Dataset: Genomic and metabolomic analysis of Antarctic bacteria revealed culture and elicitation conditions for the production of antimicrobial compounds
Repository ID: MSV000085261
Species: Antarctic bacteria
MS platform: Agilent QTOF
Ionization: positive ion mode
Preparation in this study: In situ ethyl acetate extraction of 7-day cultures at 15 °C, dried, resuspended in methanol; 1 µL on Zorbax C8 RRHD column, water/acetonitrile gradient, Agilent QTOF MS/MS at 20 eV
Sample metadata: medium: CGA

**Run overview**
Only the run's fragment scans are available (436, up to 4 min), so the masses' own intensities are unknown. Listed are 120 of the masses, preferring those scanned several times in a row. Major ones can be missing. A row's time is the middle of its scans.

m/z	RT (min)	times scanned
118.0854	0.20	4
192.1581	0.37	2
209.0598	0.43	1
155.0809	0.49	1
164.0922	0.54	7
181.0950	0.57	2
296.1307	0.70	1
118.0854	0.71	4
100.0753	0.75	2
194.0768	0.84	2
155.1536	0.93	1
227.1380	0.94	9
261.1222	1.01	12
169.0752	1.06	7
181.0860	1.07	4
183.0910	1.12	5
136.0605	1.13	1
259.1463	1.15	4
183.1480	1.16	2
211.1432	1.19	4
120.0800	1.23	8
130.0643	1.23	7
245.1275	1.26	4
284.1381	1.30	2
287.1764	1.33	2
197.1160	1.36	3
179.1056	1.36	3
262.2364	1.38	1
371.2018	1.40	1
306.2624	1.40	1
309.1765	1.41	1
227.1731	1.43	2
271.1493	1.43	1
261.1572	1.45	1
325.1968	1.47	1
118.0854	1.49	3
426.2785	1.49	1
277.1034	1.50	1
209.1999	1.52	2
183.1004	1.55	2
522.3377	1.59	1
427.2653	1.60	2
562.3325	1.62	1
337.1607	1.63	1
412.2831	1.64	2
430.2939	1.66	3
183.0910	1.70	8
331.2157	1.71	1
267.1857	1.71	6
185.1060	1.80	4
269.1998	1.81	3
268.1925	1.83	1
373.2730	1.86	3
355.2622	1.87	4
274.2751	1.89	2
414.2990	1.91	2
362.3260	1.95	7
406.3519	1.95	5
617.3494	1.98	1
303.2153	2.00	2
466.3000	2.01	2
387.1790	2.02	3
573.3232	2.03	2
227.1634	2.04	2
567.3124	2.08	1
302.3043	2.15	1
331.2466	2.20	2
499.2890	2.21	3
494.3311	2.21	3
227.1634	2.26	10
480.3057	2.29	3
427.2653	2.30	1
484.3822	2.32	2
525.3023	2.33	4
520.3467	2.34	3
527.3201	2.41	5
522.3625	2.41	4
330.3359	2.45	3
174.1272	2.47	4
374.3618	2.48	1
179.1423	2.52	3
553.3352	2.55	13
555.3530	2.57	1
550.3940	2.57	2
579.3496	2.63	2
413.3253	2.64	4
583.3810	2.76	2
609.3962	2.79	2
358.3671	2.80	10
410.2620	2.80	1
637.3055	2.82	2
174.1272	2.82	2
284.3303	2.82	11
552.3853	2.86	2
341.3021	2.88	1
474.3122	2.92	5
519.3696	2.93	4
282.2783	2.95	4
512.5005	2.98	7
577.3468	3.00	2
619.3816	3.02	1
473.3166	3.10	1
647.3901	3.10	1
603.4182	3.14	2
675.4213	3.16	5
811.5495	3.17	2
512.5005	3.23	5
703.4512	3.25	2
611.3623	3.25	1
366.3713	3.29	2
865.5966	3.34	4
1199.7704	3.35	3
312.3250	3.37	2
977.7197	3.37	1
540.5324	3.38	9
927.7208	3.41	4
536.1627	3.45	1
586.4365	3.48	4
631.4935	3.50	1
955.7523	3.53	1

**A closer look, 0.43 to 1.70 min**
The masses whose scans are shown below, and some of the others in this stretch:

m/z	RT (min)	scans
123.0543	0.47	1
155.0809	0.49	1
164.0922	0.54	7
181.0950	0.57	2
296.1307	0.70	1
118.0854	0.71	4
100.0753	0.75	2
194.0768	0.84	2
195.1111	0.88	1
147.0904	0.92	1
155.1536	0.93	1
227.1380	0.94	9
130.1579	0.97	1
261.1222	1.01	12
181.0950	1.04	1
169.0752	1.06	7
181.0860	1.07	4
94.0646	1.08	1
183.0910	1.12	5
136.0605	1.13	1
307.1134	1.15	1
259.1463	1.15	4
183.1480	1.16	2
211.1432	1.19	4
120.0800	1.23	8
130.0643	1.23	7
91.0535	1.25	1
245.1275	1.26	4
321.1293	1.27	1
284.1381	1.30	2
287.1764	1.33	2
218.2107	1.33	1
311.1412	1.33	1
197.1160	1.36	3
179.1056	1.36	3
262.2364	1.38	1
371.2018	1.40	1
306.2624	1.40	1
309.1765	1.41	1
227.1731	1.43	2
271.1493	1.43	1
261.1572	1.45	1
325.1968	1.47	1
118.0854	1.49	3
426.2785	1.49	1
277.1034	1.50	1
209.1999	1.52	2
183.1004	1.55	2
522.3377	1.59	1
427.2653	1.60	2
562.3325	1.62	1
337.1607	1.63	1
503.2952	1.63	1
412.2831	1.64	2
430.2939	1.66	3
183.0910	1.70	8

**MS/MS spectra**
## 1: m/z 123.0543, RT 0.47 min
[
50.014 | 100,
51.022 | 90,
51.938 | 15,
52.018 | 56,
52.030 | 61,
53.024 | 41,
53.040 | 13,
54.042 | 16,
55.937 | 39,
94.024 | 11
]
C6H7N2O+; most likely C6H6N2O as [M+H]+. No structure assigned.
Annotated peaks: 51.022 C4H3+; 52.018 C3H2N+
Structure candidates, most likely first: Nicotinamide, NC(=O)c1cccnc1 as [M+H]+ 37%; pyridin-1-ium-1-carboxamide, NC(=O)[n+]1ccccc1 as [M+H]+ 5%; [O-][NH+]=Cc1ccccn1 as [M+H]+ 5%; Isonicotinamide, NC(=O)c1ccncc1 as [M+H]+ 4%; 2-phenyl-1-oxa-2-azonia-3-azanidacyclopropane, c1ccc([NH+]2[N-]O2)cc1 as [M+H]+ 3%; other 46%

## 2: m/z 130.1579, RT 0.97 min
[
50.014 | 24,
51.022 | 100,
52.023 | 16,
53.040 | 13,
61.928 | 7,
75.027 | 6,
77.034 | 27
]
The ion is C8H20N+. This scan alone may not settle the call.

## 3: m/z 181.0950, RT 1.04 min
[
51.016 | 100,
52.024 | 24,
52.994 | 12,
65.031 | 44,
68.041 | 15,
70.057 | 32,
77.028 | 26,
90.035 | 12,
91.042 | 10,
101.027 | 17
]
Best ion formula, uncertain: C9H13N2O2+. Another ion of the same compound would help confirm this. Much of the strong signal is not assigned to this ion.

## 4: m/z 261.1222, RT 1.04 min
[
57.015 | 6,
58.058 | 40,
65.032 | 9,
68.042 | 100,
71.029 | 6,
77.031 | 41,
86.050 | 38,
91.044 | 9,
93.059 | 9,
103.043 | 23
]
Best ion formula, uncertain: C14H17N2O3+. This scan alone may not settle the call. Much of the strong signal is not assigned to this ion.

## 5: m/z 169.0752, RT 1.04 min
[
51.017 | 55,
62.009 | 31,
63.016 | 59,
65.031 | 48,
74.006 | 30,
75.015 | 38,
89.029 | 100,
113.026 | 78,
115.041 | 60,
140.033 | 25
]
The ion is C11H9N2+. This scan alone may not settle the call. Much of the strong signal is not assigned to this ion.

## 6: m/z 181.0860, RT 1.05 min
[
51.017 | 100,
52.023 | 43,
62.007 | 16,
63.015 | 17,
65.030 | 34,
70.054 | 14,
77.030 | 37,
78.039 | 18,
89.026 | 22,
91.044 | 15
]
Best ion formula, uncertain: C10H13O3+. Much of the strong signal is not assigned to this ion.

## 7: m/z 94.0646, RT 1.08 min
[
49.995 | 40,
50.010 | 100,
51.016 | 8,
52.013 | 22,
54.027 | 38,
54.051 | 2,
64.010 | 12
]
Best ion formula, uncertain: C6H8N+. Much of the strong signal is not assigned to this ion.

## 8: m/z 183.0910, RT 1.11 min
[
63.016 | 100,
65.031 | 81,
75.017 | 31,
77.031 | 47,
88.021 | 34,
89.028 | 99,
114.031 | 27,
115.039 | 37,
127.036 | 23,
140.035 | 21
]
Best ion formula, uncertain: C12H11N2+. This scan alone may not settle the call. Much of the strong signal is not assigned to this ion.

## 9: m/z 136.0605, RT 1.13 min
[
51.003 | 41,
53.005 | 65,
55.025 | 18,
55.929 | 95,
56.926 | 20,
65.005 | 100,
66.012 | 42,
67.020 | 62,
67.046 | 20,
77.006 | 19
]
Best ion formula, uncertain: C5H6N5+. Much of the strong signal is not assigned to this ion.

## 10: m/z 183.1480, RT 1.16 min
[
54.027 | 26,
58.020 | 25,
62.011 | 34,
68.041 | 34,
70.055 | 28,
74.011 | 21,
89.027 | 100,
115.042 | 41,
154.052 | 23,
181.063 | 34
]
Best ion formula, uncertain: C10H19N2O+. This scan alone may not settle the call. Much of the strong signal is not assigned to this ion.

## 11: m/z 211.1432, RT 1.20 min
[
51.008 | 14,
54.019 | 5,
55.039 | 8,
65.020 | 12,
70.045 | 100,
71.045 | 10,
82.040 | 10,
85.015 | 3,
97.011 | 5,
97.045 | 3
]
Best ion formula, uncertain: C11H19N2O2+. This scan alone may not settle the call. Much of the strong signal is not assigned to this ion.

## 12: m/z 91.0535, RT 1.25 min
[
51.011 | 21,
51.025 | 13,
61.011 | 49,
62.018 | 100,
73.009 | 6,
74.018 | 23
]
Best ion formula, uncertain: C7H7+. This scan alone may not settle the call. Much of the strong signal is not assigned to this ion.

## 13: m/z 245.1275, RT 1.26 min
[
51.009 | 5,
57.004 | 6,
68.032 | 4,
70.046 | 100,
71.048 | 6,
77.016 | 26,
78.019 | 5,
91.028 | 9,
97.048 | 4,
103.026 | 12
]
Best ion formula, uncertain: C14H17N2O2+. This scan alone may not settle the call. Much of the strong signal is not assigned to this ion.

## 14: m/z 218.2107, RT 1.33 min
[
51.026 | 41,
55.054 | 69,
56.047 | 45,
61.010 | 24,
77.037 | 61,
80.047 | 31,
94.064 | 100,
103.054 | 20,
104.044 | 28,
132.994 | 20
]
Best ion formula, uncertain: C12H28NO2+. This scan alone may not settle the call. Much of the strong signal is not assigned to this ion.

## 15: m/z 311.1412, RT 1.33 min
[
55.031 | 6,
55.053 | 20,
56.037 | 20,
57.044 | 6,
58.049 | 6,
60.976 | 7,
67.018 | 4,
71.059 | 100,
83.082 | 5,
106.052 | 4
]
Best ion formula, uncertain: C18H19N2O3+. This scan alone may not settle the call.
Annotated peaks: 55.053 C4H7+; 57.044 C2H5N2+; 67.018 C4H3O+; 71.059 C3H7N2+
Structure candidates for C18H18N2O3 [M+H]+, most likely first: cyclo(L-Tyr-Phe), O=C1NC(Cc2ccc(O)cc2)C(=O)NC1Cc1ccccc1 18%; other 82%

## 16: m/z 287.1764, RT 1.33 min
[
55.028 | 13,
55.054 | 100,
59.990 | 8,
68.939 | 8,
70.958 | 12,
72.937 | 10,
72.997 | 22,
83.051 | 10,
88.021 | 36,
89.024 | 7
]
By mass alone: 55.054 C4H7+, 55.028 C2H3N2+.

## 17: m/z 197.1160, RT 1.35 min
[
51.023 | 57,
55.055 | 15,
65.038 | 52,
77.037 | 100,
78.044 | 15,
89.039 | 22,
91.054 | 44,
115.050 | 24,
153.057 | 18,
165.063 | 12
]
C11H17O3+; most likely C11H16O3 as [M+H]+. No structure assigned.
Annotated peaks: 51.023 C4H3+; 55.055 C4H7+; 65.038 C5H5+; 77.037 C6H5+; 89.039 C7H5+; 91.054 C7H7+

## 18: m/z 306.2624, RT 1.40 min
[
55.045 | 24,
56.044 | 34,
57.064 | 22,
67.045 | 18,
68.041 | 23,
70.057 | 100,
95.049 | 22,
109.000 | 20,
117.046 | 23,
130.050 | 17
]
Best ion formula, uncertain: C16H36NO4+. This scan alone may not settle the call. Much of the strong signal is not assigned to this ion.

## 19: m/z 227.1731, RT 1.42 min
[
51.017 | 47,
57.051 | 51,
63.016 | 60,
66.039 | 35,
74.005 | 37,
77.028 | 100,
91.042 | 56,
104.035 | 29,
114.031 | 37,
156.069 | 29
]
Best ion formula, uncertain: C12H23N2O2+. This scan alone may not settle the call. Much of the strong signal is not assigned to this ion.

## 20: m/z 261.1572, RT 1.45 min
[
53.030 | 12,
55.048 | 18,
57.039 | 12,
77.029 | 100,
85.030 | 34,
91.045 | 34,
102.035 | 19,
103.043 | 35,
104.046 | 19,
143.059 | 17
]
Best ion formula, uncertain: C15H21N2O2+. This scan alone may not settle the call. Much of the strong signal is not assigned to this ion.

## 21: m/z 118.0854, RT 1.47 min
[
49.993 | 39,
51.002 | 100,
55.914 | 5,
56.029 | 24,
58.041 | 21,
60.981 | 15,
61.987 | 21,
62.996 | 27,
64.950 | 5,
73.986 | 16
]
Best ion formula, uncertain: C5H12NO2+. This scan alone may not settle the call. Much of the strong signal is not assigned to this ion.

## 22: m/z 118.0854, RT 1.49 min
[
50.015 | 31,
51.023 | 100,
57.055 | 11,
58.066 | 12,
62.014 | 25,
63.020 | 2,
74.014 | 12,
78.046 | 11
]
Best ion formula, uncertain: C5H12NO2+.
Annotated peaks: 51.023 C4H3+; 58.066 C3H8N+

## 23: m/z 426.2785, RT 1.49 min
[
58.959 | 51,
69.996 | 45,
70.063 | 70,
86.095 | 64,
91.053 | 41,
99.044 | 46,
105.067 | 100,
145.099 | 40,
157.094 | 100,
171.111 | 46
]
By mass alone: 86.095 C5H12N+, 70.063 C4H8N+.

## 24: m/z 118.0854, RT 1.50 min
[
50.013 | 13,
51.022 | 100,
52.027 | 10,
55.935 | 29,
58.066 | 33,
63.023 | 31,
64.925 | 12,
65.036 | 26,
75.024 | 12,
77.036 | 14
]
The ion is C5H12NO2+. This scan alone may not settle the call.

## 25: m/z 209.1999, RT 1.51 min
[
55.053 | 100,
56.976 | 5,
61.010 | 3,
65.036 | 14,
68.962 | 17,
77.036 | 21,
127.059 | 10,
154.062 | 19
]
Best ion formula, uncertain: C13H25N2+.
Annotated peaks: 55.053 C4H7+

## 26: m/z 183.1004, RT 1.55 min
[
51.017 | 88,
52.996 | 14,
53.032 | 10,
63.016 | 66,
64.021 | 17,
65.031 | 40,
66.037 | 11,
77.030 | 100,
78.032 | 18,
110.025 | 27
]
Best ion formula, uncertain: C10H15O3+. This scan alone may not settle the call. Much of the strong signal is not assigned to this ion.

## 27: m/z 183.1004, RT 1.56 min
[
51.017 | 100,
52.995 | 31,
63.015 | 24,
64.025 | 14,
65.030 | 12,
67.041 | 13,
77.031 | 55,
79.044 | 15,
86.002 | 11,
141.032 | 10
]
The ion is C10H15O3+. This scan alone may not settle the call. Much of the strong signal is not assigned to this ion.

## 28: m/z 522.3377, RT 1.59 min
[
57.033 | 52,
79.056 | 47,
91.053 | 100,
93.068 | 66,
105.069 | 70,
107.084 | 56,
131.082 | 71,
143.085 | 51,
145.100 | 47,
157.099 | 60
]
Best ion formula, uncertain: C29H48NO7+.
Annotated peaks: 57.033 C3H5O+; 91.053 C7H7+; 93.068 C7H9+; 105.069 C8H9+; 107.084 C8H11+; 143.085 C11H11+; 145.100 C11H13+; 157.099 C12H13+

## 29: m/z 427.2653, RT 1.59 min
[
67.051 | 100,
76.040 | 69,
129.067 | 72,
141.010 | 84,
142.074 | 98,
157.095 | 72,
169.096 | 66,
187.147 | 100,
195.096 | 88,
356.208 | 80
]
By mass alone: 76.040 C2H6NO2+.

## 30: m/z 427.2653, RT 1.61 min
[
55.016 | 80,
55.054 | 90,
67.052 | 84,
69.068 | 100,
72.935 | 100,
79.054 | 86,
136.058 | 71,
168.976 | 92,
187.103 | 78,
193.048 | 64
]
By mass alone: 79.054 C6H7+, 55.054 C4H7+, 55.016 C3H3O+.

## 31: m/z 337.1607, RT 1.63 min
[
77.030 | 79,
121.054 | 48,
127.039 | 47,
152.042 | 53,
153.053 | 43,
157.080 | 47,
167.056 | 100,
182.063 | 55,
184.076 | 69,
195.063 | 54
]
Tentative formulas, best first: C14H29N2O3S2+, score 0.21.

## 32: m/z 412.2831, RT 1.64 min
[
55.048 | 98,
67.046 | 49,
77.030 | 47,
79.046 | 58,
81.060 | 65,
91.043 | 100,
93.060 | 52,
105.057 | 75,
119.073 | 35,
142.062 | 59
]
Best ion formula, uncertain: C26H38NO3+. Another ion of the same compound would help confirm this. Much of the strong signal is not assigned to this ion.

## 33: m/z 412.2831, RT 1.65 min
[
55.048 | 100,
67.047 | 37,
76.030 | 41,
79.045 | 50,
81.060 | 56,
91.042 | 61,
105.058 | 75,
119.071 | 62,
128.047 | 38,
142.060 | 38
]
Best ion formula, uncertain: C26H38NO3+. Another ion of the same compound would help confirm this. Much of the strong signal is not assigned to this ion.

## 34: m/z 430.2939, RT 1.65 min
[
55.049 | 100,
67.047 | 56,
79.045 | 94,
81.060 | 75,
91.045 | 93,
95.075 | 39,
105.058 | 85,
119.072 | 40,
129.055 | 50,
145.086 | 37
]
Best ion formula, uncertain: C26H40NO4+. This scan alone may not settle the call. Much of the strong signal is not assigned to this ion.

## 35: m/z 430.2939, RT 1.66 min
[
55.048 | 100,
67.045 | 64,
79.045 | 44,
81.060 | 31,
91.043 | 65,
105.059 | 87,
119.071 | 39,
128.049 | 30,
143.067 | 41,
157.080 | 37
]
Best ion formula, uncertain: C26H40NO4+. This scan alone may not settle the call. Much of the strong signal is not assigned to this ion.

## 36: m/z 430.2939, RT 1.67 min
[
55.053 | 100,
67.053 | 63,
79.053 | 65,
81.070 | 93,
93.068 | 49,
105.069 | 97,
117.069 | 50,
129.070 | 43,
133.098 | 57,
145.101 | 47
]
Best ion formula, uncertain: C26H40NO4+.
Annotated peaks: 55.053 C4H7+; 67.053 C5H7+; 79.053 C6H7+; 81.070 C6H9+; 93.068 C7H9+; 105.069 C8H9+; 117.069 C9H9+; 129.070 C10H9+; 145.101 C11H13+

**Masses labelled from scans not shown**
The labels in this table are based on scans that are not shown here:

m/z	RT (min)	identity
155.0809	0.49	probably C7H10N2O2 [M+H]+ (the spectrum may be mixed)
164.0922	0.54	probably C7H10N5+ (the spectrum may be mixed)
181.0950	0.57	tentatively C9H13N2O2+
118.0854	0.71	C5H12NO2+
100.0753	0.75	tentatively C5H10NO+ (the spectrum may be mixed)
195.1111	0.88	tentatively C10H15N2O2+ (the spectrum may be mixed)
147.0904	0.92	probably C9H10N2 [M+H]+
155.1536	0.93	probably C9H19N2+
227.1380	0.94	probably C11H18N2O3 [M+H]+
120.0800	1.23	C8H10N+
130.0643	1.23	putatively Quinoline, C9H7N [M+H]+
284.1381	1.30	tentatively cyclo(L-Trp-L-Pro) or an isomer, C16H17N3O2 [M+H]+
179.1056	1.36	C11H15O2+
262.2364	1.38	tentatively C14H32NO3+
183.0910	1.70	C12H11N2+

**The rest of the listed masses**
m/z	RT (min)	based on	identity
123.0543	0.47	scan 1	probably C6H6N2O [M+H]+
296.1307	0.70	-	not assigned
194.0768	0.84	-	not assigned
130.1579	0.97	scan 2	probably C8H20N+
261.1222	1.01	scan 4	tentatively C14H17N2O3+ (the spectrum may be mixed)
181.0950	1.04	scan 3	tentatively C9H13N2O2+ (the spectrum may be mixed)
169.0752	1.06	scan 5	probably C11H9N2+ (the spectrum may be mixed)
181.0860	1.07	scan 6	tentatively C10H13O3+ (the spectrum may be mixed)
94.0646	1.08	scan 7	tentatively C6H8N+ (the spectrum may be mixed)
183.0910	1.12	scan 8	tentatively C12H11N2+ (the spectrum may be mixed)
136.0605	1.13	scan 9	tentatively C5H6N5+ (the spectrum may be mixed)
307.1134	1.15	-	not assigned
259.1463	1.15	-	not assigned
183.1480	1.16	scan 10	tentatively C10H19N2O+ (the spectrum may be mixed)
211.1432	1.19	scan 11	tentatively C11H19N2O2+ (the spectrum may be mixed)
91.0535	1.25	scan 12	tentatively C7H7+ (the spectrum may be mixed)
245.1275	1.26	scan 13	tentatively C14H17N2O2+ (the spectrum may be mixed)
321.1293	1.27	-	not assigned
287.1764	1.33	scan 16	not assigned
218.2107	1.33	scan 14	tentatively C12H28NO2+ (the spectrum may be mixed)
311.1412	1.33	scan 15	tentatively C18H19N2O3+
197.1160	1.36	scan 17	probably C11H16O3 [M+H]+
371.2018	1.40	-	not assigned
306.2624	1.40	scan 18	tentatively C16H36NO4+ (the spectrum may be mixed)
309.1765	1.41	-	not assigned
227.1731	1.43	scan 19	tentatively C12H23N2O2+ (the spectrum may be mixed)
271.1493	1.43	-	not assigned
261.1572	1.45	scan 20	tentatively C15H21N2O2+ (the spectrum may be mixed)
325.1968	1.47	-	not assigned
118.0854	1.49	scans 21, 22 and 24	tentatively C5H12NO2+ (the spectrum may be mixed)
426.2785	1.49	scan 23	not assigned
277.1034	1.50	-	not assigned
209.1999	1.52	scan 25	tentatively C13H25N2+
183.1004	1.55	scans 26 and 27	tentatively C10H15O3+ (the spectrum may be mixed)
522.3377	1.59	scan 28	tentatively C29H48NO7+
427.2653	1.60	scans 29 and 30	not assigned
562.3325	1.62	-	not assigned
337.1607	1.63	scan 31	not assigned
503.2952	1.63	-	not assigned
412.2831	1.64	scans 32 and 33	tentatively C26H38NO3+ (the spectrum may be mixed)
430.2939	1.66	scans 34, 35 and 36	tentatively C26H40NO4+ (the spectrum may be mixed)